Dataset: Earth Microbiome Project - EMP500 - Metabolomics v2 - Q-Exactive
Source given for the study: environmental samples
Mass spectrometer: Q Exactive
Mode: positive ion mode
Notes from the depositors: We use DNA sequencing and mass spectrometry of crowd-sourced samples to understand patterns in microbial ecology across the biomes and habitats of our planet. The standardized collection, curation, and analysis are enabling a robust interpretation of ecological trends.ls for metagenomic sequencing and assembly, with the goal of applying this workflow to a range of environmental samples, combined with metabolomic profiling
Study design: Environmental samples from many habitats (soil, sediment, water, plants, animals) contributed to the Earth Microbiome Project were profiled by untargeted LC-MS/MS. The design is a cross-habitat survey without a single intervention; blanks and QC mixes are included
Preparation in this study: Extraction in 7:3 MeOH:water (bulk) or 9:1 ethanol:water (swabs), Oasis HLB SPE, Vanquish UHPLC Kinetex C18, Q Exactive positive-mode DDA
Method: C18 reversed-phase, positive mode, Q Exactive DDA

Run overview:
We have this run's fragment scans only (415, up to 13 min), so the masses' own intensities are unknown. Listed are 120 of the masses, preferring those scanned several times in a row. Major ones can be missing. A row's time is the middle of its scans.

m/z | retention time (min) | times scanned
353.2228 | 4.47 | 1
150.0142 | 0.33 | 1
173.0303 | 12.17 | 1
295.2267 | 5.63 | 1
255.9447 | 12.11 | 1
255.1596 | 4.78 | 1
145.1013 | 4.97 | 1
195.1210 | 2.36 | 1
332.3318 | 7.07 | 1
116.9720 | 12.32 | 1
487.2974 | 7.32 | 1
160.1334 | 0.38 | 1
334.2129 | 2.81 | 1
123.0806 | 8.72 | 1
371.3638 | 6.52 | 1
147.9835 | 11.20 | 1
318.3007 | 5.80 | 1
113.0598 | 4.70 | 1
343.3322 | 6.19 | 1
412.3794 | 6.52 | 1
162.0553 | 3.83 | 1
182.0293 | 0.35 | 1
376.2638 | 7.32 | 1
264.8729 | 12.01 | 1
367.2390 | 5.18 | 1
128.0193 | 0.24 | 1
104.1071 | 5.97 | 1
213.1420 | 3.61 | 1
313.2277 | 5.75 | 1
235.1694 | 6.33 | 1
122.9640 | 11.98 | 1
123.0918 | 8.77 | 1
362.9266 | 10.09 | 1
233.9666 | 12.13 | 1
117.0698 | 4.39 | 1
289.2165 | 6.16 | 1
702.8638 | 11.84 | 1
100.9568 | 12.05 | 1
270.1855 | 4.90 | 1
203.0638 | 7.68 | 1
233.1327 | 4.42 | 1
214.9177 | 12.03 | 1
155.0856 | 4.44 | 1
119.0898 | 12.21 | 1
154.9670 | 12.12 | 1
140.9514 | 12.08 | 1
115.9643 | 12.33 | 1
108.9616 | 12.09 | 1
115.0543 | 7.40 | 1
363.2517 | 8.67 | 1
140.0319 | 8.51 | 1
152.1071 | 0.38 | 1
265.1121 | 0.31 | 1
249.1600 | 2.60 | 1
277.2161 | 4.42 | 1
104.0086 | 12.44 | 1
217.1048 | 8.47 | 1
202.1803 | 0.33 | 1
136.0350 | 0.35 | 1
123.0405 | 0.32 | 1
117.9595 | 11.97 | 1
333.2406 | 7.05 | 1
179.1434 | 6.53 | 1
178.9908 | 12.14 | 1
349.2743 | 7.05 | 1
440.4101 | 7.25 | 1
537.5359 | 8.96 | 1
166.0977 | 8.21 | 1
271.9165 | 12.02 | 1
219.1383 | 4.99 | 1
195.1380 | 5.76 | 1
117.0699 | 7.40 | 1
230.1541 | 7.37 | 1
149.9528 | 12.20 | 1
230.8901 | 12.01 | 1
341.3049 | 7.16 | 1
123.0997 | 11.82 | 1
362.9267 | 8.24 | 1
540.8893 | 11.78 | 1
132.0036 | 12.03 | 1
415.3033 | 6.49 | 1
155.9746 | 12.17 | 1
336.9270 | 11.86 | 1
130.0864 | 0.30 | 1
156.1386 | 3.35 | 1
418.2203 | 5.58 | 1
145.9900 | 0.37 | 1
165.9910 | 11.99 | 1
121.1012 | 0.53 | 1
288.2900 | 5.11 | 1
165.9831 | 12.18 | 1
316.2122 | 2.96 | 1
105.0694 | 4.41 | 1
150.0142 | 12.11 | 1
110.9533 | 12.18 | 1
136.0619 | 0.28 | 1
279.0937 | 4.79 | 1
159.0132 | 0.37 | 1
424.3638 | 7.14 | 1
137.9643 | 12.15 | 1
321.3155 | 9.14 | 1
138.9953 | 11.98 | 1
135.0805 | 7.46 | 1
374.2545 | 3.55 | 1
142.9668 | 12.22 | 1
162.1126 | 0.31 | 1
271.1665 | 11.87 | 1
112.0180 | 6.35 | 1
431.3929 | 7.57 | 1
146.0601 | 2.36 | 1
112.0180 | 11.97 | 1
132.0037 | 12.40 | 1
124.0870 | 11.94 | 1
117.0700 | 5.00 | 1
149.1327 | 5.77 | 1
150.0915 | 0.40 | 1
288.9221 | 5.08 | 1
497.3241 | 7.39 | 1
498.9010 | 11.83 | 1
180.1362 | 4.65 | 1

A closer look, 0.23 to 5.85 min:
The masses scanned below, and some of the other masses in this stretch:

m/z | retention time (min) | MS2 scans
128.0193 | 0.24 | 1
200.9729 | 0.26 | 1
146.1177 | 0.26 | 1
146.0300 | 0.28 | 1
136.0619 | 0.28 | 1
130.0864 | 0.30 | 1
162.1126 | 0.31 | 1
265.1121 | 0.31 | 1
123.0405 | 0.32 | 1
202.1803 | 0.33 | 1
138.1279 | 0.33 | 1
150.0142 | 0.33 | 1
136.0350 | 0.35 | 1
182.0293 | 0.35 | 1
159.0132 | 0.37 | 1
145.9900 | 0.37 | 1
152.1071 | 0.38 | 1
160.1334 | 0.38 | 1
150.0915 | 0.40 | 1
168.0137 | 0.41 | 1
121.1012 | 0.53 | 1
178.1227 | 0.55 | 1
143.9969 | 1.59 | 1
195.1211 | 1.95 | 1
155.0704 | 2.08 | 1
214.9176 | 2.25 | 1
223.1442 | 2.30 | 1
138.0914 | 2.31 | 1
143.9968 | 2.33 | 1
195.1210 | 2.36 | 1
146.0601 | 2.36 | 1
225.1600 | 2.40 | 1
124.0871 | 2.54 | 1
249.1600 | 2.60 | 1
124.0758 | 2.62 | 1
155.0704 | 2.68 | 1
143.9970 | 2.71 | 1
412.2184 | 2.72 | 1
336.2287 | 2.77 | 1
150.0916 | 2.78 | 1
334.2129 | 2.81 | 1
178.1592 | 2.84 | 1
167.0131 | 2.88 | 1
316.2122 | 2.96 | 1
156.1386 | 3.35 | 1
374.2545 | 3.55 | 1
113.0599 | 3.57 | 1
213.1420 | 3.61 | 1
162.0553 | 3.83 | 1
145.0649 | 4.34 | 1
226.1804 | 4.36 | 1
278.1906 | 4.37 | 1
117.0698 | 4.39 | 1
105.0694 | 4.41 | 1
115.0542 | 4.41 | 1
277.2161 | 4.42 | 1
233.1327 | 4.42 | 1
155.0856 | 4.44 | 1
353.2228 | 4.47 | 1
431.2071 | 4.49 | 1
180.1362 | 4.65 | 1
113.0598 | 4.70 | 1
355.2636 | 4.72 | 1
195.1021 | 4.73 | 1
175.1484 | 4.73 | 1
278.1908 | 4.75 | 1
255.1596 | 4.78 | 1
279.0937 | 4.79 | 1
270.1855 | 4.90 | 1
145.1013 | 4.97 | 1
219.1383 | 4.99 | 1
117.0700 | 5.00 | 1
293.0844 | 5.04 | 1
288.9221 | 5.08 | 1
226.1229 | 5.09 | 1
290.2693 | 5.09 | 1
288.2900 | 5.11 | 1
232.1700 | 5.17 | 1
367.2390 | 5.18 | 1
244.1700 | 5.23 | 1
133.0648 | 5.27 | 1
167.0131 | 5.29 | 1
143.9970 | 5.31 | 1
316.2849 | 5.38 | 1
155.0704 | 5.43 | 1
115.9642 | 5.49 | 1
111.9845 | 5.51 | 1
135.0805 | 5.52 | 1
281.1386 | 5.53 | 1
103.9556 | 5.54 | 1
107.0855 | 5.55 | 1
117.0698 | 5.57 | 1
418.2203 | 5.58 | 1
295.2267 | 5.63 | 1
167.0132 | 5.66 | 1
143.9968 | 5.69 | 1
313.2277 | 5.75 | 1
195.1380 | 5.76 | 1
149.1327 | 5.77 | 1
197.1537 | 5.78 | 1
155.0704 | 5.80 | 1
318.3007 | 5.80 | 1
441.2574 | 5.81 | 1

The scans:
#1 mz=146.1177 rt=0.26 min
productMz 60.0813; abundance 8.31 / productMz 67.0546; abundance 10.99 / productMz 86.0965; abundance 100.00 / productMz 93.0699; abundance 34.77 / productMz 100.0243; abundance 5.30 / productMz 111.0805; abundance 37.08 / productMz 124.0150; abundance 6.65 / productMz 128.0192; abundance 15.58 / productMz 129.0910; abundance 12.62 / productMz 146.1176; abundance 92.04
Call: Composition C7H16NO2+; not identified further. Confidence 1.00.
Fragment ions:
60.0813: C3H10N+ loss of C4H6O2
67.0546: C5H7+
86.0965: C5H12N+ loss of C2H4O2
93.0699: C7H9+ loss of 2 H2O + NH3
111.0805: C7H11O+ loss of H2O + NH3
129.0910: C7H13O2+ loss of NH3
146.1176: C7H16NO2+ precursor

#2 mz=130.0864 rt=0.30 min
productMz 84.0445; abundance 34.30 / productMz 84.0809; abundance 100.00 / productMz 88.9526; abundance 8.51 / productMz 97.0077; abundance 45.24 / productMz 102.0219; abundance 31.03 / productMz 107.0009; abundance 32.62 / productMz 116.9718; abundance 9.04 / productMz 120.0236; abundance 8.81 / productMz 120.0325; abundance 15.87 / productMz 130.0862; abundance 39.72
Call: Composition C6H12NO2+; not identified further. Confidence 1.00. Likely class: Carboxylic acids and derivatives.
Fragment ions:
84.0445: C4H6NO+ loss of C2H6O
84.0809: C5H10N+ loss of CH2O2
130.0862: C6H12NO2+ precursor
Chance of each structure for C6H11NO2 [M+H]+:
Pipecolic acid, O=C(O)C1CCCCN1 (11%)
none of these (89%)

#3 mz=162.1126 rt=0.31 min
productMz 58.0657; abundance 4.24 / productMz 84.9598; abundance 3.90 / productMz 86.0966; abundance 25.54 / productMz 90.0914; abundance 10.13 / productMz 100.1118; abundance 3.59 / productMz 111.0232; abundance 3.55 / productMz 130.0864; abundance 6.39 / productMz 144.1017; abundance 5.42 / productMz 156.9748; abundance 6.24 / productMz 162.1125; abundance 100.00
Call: Composition C7H16NO3+; not identified further. Confidence 1.00.
Fragment ions:
58.0657: C3H8N+
86.0966: C5H12N+ loss of C2H4O3
90.0914: C4H12NO+ loss of C3H4O2
100.1118: C6H14N+ loss of CH2O3
130.0864: C6H12NO2+ loss of CH4O
144.1017: C7H14NO2+ loss of H2O
162.1125: C7H16NO3+ precursor

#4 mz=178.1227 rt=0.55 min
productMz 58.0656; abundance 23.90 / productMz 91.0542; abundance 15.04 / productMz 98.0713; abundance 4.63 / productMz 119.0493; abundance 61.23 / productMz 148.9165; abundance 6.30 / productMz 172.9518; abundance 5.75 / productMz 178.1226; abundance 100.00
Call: Composition C11H16NO+; not identified further. Confidence 1.00.
Fragment ions:
58.0656: C3H8N+
91.0542: C7H7+ loss of C4H9NO
119.0493: C8H7O+ loss of C3H9N
178.1226: C11H16NO+ precursor
Chance of each structure for C11H16NO [M]+:
(3-formylphenyl)methyl-trimethylazanium, C[N+](C)(C)Cc1cccc(C=O)c1 (34%)
(2-formylphenyl)methyl-trimethylazanium, C[N+](C)(C)Cc1ccccc1C=O (27%)
trimethyl(phenacyl)azanium, C[N+](C)(C)CC(=O)c1ccccc1 (16%)
(4-formylphenyl)methyl-trimethylazanium, C[N+](C)(C)Cc1ccc(C=O)cc1 (4%)
none of these (19%)

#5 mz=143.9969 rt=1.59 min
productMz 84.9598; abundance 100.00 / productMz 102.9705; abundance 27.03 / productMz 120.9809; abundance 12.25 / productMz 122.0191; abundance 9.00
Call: Reads as inorganic or metal-containing ion. Confidence 0.80.

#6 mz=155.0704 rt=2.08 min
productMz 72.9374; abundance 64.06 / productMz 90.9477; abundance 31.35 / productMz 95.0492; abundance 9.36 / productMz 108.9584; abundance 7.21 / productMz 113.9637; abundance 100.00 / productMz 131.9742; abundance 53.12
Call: Composition C8H11O3+; not identified further. Some main peaks are unassigned, so the spectrum may be mixed.

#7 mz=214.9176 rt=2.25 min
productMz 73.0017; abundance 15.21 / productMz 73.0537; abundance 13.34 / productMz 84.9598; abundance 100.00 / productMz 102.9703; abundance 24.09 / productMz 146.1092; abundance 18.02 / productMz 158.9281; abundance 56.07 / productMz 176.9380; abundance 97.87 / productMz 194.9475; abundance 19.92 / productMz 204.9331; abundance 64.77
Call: Reads as inorganic or metal-containing ion. Confidence 0.80.

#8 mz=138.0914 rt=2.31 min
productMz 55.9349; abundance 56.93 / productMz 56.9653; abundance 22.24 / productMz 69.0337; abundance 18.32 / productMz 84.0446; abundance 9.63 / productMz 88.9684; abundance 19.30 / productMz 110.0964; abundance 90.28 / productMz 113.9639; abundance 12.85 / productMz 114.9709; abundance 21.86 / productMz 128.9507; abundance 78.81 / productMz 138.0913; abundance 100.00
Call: Composition C8H12NO+; not identified further.

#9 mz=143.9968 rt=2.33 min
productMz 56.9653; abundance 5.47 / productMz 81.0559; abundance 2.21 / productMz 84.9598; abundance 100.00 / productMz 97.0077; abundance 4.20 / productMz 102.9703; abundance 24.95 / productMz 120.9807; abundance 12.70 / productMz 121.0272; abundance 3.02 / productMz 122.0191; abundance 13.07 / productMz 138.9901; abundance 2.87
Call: Reads as inorganic or metal-containing ion. Confidence 0.80.

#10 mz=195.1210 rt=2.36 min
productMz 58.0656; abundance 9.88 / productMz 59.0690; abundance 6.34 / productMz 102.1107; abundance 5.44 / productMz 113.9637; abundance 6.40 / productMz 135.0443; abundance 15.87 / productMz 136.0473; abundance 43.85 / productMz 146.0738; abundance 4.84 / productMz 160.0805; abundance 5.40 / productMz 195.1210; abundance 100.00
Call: Tentative composition C11H16NO2+. What was isolated is the M+1 isotope of that ion.

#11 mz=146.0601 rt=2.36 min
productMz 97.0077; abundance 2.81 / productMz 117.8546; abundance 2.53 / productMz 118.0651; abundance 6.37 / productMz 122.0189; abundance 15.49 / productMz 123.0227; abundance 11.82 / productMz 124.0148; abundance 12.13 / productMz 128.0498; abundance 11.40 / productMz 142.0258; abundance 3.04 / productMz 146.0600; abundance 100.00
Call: Composition C9H8NO+; not identified further.

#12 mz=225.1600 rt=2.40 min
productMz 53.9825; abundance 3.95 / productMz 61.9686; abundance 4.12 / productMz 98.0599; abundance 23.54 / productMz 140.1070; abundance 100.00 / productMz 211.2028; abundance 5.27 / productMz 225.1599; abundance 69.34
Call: C12H21N2O2+; most likely C12H20N2O2 as [M+H]+. No structure assigned. Confidence 0.89.
Fragment ions:
98.0599: C5H8NO+
140.1070: C8H14NO+ loss of C4H7NO
225.1599: C12H21N2O2+ precursor

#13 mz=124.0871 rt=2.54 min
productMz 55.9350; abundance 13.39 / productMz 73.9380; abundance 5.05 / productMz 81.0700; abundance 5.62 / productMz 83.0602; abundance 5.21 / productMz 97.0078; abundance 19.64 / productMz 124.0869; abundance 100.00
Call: Tentative composition C6H10N3+.

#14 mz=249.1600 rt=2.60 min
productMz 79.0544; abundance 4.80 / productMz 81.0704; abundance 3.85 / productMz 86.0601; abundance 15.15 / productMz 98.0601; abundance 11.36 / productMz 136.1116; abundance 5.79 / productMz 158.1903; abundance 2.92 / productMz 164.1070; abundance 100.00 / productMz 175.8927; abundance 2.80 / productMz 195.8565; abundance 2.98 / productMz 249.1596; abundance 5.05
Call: C14H21N2O2+; most likely C14H20N2O2 as [M+H]+. No structure assigned. Confidence 0.84.
Fragment ions:
79.0544: C6H7+
86.0601: C4H8NO+
98.0601: C5H8NO+
136.1116: C9H14N+
164.1070: C10H14NO+ loss of C4H7NO
249.1596: C14H21N2O2+ precursor

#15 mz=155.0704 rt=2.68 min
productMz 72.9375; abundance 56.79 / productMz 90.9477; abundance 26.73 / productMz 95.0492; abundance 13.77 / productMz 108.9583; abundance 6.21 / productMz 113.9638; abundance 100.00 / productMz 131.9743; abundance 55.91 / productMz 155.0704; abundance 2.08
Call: Composition C8H11O3+; not identified further. Some main peaks are unassigned, so the spectrum may be mixed.

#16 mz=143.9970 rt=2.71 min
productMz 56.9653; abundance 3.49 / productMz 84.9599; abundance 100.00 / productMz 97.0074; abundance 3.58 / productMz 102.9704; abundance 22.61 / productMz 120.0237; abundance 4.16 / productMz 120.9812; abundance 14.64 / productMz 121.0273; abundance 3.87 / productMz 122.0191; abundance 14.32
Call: Reads as inorganic or metal-containing ion. Confidence 0.80.

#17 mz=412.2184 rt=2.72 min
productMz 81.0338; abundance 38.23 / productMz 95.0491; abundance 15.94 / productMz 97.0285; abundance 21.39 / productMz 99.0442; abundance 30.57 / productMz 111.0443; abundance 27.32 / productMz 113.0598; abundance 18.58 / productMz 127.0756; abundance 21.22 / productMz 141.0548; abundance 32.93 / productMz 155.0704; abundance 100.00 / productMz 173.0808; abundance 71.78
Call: C17H34NO10+; most likely C17H30O10 as [M+NH4]+. No structure assigned. Confidence 0.86.
Fragment ions:
81.0338: C5H5O+
95.0491: C6H7O+
97.0285: C5H5O2+
99.0442: C5H7O2+
111.0443: C6H7O2+
113.0598: C6H9O2+
127.0756: C7H11O2+
141.0548: C7H9O3+
155.0704: C8H11O3+
173.0808: C8H13O4+

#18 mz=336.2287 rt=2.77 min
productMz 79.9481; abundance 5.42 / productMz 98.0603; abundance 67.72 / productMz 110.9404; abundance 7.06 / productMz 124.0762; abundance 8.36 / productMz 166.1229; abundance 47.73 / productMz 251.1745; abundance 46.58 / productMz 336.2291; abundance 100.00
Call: Tentative composition C18H30N3O3+. Confidence 0.64.
Fragment ions:
98.0603: C5H8NO+
124.0762: C7H10NO+
166.1229: C10H16NO+
251.1745: C14H23N2O2+ loss of C4H7NO
336.2291: C18H30N3O3+ precursor
Chance of each structure for C18H29N3O3 [M+H]+:
1-[3,5-bis(2-oxopyrrolidin-1-yl)hexyl]pyrrolidin-2-one, CC(CC(CCN1CCCC1=O)N1CCCC1=O)N1CCCC1=O (16%)
none of these (84%)

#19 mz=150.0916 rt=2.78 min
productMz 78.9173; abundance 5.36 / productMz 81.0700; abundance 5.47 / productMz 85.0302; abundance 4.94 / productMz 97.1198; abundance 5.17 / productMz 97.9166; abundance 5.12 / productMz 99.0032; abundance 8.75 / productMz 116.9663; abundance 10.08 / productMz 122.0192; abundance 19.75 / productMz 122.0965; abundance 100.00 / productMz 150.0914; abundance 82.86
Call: C9H12NO+; most likely C9H11NO as [M+H]+. No structure assigned. A better scan would help confirm this. Confidence 0.81.
Fragment ions:
81.0700: C6H9+ loss of C3H3NO
122.0965: C8H12N+ loss of CO
150.0914: C9H12NO+ precursor
Chance of each structure for C9H11NO [M+H]+:
5,6,7,8-tetrahydroindolizine-1-carbaldehyde, O=Cc1ccn2c1CCCC2 (6%)
Cc1cc(C=O)c2n1CCC2 (4%)
none of these (90%)

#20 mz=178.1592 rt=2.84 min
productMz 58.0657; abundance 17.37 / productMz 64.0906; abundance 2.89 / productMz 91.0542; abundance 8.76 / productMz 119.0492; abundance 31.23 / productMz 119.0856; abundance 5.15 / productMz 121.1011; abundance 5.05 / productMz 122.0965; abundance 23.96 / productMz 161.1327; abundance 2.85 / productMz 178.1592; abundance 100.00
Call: C12H20N+; most likely C12H19N as [M+H]+. No structure assigned. Confidence 0.81.
Fragment ions:
58.0657: C3H8N+
91.0542: C7H7+ loss of C5H13N
119.0856: C9H11+ loss of C3H9N
121.1011: C9H13+ loss of C3H7N
122.0965: C8H12N+ loss of C4H8
161.1327: C12H17+ loss of NH3
178.1592: C12H20N+ precursor

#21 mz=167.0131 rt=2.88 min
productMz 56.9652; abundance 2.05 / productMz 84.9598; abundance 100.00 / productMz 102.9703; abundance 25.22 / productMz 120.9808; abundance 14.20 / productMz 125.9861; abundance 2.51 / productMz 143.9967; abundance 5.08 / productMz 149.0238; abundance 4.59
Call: Reads as inorganic or metal-containing ion. Confidence 0.80.

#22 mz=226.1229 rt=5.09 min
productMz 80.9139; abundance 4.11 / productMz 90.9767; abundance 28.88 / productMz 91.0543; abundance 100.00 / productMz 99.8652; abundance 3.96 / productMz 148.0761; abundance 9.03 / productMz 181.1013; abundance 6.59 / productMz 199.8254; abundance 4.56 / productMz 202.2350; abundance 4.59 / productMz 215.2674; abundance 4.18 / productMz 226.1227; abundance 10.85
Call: Tentative composition C15H16NO+. A better scan would help confirm this. Confidence 0.90.
Fragment ions:
91.0543: C7H7+
148.0761: C9H10NO+ loss of C6H6
181.1013: C14H13+ loss of CH3NO
226.1227: C15H16NO+ precursor

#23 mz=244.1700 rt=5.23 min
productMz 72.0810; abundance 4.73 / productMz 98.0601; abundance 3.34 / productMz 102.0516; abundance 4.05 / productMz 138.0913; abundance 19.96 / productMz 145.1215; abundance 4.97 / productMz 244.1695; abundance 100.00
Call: Tentative composition C16H22NO+. Confidence 0.89.
Fragment ions:
72.0810: C4H10N+
98.0601: C5H8NO+
138.0913: C8H12NO+
244.1695: C16H22NO+ precursor
Chance of each structure for C16H21NO [M+H]+:
C#CCCC1C2C=CC(C2)C1C(=O)N(C)CC=C (14%)
none of these (86%)

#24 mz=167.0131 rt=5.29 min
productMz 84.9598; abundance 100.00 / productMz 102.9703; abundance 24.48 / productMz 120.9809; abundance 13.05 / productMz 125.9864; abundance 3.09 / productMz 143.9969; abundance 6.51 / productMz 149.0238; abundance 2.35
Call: Reads as inorganic or metal-containing ion. Confidence 0.80.

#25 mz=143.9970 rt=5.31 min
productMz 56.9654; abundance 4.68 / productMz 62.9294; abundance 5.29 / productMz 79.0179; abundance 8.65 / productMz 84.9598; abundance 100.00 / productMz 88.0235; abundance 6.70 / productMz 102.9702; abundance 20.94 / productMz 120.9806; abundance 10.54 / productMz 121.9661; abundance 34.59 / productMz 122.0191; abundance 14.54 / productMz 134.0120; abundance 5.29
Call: Reads as inorganic or metal-containing ion. Confidence 0.80.

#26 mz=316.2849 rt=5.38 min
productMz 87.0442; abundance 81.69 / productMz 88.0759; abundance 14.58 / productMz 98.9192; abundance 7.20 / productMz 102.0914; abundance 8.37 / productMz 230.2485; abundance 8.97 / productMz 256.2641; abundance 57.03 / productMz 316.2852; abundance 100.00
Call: Tentatively 2-[dodecyl(2-hydroxyethyl)amino]ethyl acetate, CCCCCCCCCCCCN(CCO)CCOC(C)=O or a related isomer (C18H37NO3, [M+H]+). Confidence 0.51.
Fragment ions:
87.0442: C4H7O2+
88.0759: C4H10NO+
102.0914: C5H12NO+
230.2485: C14H32NO+ loss of C4H6O2
256.2641: C16H34NO+ loss of C2H4O2
316.2852: C18H38NO3+ precursor
Chance of each structure for C18H37NO3 [M+H]+:
2-[dodecyl(2-hydroxyethyl)amino]ethyl acetate, CCCCCCCCCCCCN(CCO)CCOC(C)=O (35%)
none of these (65%)

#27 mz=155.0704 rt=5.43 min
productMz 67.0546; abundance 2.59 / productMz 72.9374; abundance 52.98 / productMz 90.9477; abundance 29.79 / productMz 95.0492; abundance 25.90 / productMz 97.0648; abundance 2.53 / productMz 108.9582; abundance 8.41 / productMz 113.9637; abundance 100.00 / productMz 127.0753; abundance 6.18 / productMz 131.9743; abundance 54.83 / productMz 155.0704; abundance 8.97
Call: Composition C8H11O3+; not identified further. Some main peaks are unassigned, so the spectrum may be mixed.

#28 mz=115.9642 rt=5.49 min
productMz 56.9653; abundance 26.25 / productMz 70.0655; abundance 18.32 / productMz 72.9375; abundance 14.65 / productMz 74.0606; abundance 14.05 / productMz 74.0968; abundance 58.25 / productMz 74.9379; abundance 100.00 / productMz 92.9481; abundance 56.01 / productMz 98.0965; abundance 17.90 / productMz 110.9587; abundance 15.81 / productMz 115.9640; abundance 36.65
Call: Reads as inorganic or metal-containing ion. Confidence 0.80.

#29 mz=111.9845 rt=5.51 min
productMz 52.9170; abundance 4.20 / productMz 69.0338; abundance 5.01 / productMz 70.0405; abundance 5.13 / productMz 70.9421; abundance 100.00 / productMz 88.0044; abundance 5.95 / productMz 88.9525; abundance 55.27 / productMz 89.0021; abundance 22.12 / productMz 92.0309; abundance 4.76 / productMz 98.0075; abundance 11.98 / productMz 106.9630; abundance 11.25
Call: Reads as inorganic or metal-containing ion. Confidence 0.80.

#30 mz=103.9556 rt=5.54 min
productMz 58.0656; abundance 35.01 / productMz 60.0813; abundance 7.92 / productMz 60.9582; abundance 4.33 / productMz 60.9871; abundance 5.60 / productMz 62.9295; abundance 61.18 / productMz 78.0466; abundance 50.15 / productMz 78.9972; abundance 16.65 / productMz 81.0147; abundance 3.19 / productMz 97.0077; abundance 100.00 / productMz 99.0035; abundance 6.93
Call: Not annotated.

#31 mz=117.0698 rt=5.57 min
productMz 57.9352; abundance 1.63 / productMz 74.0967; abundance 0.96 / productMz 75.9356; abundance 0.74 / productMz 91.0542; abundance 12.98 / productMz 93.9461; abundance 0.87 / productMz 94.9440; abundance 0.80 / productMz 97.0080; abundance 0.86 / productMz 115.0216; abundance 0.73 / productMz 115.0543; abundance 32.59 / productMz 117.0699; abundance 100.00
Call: Composition C9H9+; not identified further.

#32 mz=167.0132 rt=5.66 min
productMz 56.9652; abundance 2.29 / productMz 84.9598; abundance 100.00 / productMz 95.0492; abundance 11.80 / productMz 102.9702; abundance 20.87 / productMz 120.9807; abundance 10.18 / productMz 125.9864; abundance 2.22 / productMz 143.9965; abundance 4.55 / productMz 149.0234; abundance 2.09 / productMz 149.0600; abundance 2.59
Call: Reads as inorganic or metal-containing ion. Confidence 0.80.

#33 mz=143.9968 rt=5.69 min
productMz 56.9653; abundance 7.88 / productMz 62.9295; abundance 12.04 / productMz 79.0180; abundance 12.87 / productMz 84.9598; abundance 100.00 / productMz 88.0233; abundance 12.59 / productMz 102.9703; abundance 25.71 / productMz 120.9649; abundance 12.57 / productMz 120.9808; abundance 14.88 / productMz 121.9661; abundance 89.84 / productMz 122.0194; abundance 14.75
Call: Reads as inorganic or metal-containing ion. Confidence 0.80.

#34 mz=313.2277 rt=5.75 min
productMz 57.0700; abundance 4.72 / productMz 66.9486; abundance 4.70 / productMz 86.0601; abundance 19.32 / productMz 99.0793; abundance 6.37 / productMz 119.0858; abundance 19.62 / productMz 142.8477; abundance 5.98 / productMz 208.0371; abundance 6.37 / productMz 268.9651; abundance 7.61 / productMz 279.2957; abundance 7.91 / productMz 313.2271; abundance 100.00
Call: C20H29N2O+; most likely C20H28N2O as [M+H]+. No structure assigned. A better scan would help confirm this. Confidence 0.71.
Fragment ions:
57.0700: C4H9+
86.0601: C4H8NO+
119.0858: C9H11+
313.2271: C20H29N2O+ precursor
Chance of each structure for C20H28N2O [M+H]+:
CCCC12CN3CC(C)(CN(C1)C3c1ccc(CC)cc1)C2=O (35%)
CCc1ccc(C2N3CC4(CC)CN2CC(CC)(C3)C4=O)cc1 (6%)
none of these (59%)

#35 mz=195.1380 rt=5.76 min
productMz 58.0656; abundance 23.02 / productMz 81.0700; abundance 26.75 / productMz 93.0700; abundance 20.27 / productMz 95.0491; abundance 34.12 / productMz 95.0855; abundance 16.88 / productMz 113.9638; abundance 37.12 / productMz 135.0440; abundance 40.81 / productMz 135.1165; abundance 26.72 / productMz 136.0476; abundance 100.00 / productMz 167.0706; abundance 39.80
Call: Tentative composition C12H19O2+.

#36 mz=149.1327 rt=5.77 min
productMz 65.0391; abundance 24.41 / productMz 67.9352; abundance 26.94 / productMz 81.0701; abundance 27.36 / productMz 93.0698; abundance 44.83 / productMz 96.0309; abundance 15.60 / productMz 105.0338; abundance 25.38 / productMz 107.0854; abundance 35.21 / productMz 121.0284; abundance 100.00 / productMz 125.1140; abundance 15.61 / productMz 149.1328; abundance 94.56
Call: Composition C11H17+; not identified further. A better scan would help confirm this.

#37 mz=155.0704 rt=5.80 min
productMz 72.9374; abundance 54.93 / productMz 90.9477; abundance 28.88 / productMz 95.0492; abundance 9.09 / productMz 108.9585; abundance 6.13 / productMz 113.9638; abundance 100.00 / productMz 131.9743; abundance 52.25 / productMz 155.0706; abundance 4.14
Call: Composition C8H11O3+; not identified further. Some main peaks are unassigned, so the spectrum may be mixed.

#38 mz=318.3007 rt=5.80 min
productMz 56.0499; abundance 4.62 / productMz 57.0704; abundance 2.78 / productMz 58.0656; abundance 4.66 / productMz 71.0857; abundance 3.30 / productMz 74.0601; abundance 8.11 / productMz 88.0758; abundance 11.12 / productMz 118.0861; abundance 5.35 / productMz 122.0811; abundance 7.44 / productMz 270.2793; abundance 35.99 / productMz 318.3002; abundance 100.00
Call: Tentatively N,N-bis(2-hydroxyethyl)tetradecan-1-amine oxide, CCCCCCCCCCCCCC[N+]([O-])(CCO)CCO or a related isomer (C18H39NO3, [M+H]+). Confidence 0.68. Likely class: Organonitrogen compounds.
Fragment ions:
56.0499: C3H6N+
57.0704: C4H9+
58.0656: C3H8N+
71.0857: C5H11+
74.0601: C3H8NO+
88.0758: C4H10NO+
118.0861: C5H12NO2+
122.0811: C4H12NO3+
270.2793: C17H36NO+ loss of CH4O2
318.3002: C18H40NO3+ precursor

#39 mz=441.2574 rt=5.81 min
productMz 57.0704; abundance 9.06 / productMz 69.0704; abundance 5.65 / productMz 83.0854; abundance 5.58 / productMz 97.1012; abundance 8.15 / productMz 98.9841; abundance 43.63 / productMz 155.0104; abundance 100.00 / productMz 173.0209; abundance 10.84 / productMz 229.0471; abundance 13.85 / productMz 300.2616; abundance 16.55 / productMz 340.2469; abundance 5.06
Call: Fragments with one fitting formula: 97.1012 C7H13+, 83.0854 C6H11+, 69.0704 C5H9+, 57.0704 C4H9+.

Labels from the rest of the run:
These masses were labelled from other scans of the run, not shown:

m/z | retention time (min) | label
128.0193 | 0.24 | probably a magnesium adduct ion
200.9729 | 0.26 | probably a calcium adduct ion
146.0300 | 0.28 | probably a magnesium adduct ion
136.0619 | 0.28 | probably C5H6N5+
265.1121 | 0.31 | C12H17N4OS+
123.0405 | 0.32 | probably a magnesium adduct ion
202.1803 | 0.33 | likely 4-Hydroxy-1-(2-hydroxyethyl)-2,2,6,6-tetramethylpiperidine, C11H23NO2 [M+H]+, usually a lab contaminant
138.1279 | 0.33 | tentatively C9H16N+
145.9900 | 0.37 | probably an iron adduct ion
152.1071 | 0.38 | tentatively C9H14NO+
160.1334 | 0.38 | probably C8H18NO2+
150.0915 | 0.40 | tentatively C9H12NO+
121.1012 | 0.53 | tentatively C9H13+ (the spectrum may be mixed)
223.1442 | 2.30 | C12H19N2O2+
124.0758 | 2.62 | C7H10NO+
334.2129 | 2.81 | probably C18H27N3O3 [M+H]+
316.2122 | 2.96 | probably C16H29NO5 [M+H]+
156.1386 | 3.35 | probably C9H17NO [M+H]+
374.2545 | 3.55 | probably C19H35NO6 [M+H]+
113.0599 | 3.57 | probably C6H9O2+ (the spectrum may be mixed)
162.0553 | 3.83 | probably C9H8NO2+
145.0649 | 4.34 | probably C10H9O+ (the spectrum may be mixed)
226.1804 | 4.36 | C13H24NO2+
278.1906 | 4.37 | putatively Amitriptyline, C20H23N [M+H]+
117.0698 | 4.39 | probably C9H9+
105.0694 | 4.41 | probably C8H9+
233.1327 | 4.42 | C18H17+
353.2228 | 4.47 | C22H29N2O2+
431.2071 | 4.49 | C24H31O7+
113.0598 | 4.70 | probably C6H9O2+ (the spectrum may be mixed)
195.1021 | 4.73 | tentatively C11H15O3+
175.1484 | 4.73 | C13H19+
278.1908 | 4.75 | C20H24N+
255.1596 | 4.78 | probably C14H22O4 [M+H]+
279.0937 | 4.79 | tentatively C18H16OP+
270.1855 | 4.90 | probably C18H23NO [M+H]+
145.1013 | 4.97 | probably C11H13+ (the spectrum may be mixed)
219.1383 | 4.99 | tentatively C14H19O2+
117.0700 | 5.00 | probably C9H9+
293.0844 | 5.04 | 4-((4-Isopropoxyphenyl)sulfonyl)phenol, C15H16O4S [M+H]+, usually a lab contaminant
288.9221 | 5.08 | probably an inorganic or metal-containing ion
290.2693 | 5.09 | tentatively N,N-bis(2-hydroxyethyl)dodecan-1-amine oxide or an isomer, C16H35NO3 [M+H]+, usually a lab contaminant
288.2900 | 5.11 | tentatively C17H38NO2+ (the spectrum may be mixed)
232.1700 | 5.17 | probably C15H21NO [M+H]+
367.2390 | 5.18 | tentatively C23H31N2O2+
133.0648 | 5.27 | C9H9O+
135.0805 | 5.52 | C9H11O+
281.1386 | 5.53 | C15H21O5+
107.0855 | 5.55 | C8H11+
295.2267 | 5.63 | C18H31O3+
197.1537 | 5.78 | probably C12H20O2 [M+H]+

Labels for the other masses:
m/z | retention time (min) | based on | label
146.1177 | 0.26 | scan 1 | C7H16NO2+
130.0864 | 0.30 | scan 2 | C6H12NO2+
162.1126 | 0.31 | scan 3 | C7H16NO3+
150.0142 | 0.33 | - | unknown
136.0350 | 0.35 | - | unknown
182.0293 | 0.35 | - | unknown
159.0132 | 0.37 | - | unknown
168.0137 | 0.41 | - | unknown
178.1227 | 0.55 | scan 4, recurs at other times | C11H16NO+ (perhaps background, or a peak's tail)
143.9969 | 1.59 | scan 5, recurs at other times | probably an inorganic or metal-containing ion (perhaps background, or a peak's tail)
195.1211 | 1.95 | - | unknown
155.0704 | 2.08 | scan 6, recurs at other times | probably C8H11O3+ (the spectrum may be mixed) (perhaps background, or a peak's tail)
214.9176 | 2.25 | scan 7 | probably an inorganic or metal-containing ion
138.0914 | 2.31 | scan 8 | probably C8H12NO+
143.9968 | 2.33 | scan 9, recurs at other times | probably an inorganic or metal-containing ion (perhaps background, or a peak's tail)
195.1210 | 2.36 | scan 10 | perhaps an isotope peak of C11H16NO2+
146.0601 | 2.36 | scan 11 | probably C9H8NO+
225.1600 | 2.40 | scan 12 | probably C12H20N2O2 [M+H]+
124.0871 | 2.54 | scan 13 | tentatively C6H10N3+
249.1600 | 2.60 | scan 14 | probably C14H20N2O2 [M+H]+
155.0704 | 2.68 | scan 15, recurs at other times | probably C8H11O3+ (the spectrum may be mixed) (perhaps background, or a peak's tail)
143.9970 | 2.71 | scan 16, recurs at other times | probably an inorganic or metal-containing ion (perhaps background, or a peak's tail)
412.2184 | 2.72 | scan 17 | probably C17H30O10 [M+NH4]+
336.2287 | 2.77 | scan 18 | tentatively C18H30N3O3+
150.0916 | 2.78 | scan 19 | probably C9H11NO [M+H]+
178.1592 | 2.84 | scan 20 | probably C12H19N [M+H]+
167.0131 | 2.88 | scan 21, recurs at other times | probably an inorganic or metal-containing ion (perhaps background, or a peak's tail)
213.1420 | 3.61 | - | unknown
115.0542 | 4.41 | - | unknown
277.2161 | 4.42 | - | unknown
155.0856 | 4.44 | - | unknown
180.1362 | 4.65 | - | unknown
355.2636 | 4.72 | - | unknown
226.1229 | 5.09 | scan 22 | tentatively C15H16NO+
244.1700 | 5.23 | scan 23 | tentatively C16H22NO+
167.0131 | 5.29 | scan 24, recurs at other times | probably an inorganic or metal-containing ion (perhaps background, or a peak's tail)
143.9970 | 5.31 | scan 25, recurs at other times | probably an inorganic or metal-containing ion (perhaps background, or a peak's tail)
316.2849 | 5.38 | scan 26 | tentatively 2-[dodecyl(2-hydroxyethyl)amino]ethyl acetate or an isomer, C18H37NO3 [M+H]+, usually a lab contaminant
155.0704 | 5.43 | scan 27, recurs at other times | probably C8H11O3+ (the spectrum may be mixed) (perhaps background, or a peak's tail)
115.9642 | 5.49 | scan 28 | probably an inorganic or metal-containing ion
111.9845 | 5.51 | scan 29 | probably an inorganic or metal-containing ion
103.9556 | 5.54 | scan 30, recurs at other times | unknown (perhaps background, or a peak's tail)
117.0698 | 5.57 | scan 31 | probably C9H9+
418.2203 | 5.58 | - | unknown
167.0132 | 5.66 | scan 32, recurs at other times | probably an inorganic or metal-containing ion (perhaps background, or a peak's tail)
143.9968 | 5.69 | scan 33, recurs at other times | probably an inorganic or metal-containing ion (perhaps background, or a peak's tail)
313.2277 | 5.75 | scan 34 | probably C20H28N2O [M+H]+
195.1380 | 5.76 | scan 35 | tentatively C12H19O2+
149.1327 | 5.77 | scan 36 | probably C11H17+
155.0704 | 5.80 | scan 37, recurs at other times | probably C8H11O3+ (the spectrum may be mixed) (perhaps background, or a peak's tail)
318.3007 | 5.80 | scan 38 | tentatively N,N-bis(2-hydroxyethyl)tetradecan-1-amine oxide or an isomer, C18H39NO3 [M+H]+, usually a lab contaminant
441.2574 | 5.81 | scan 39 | unknown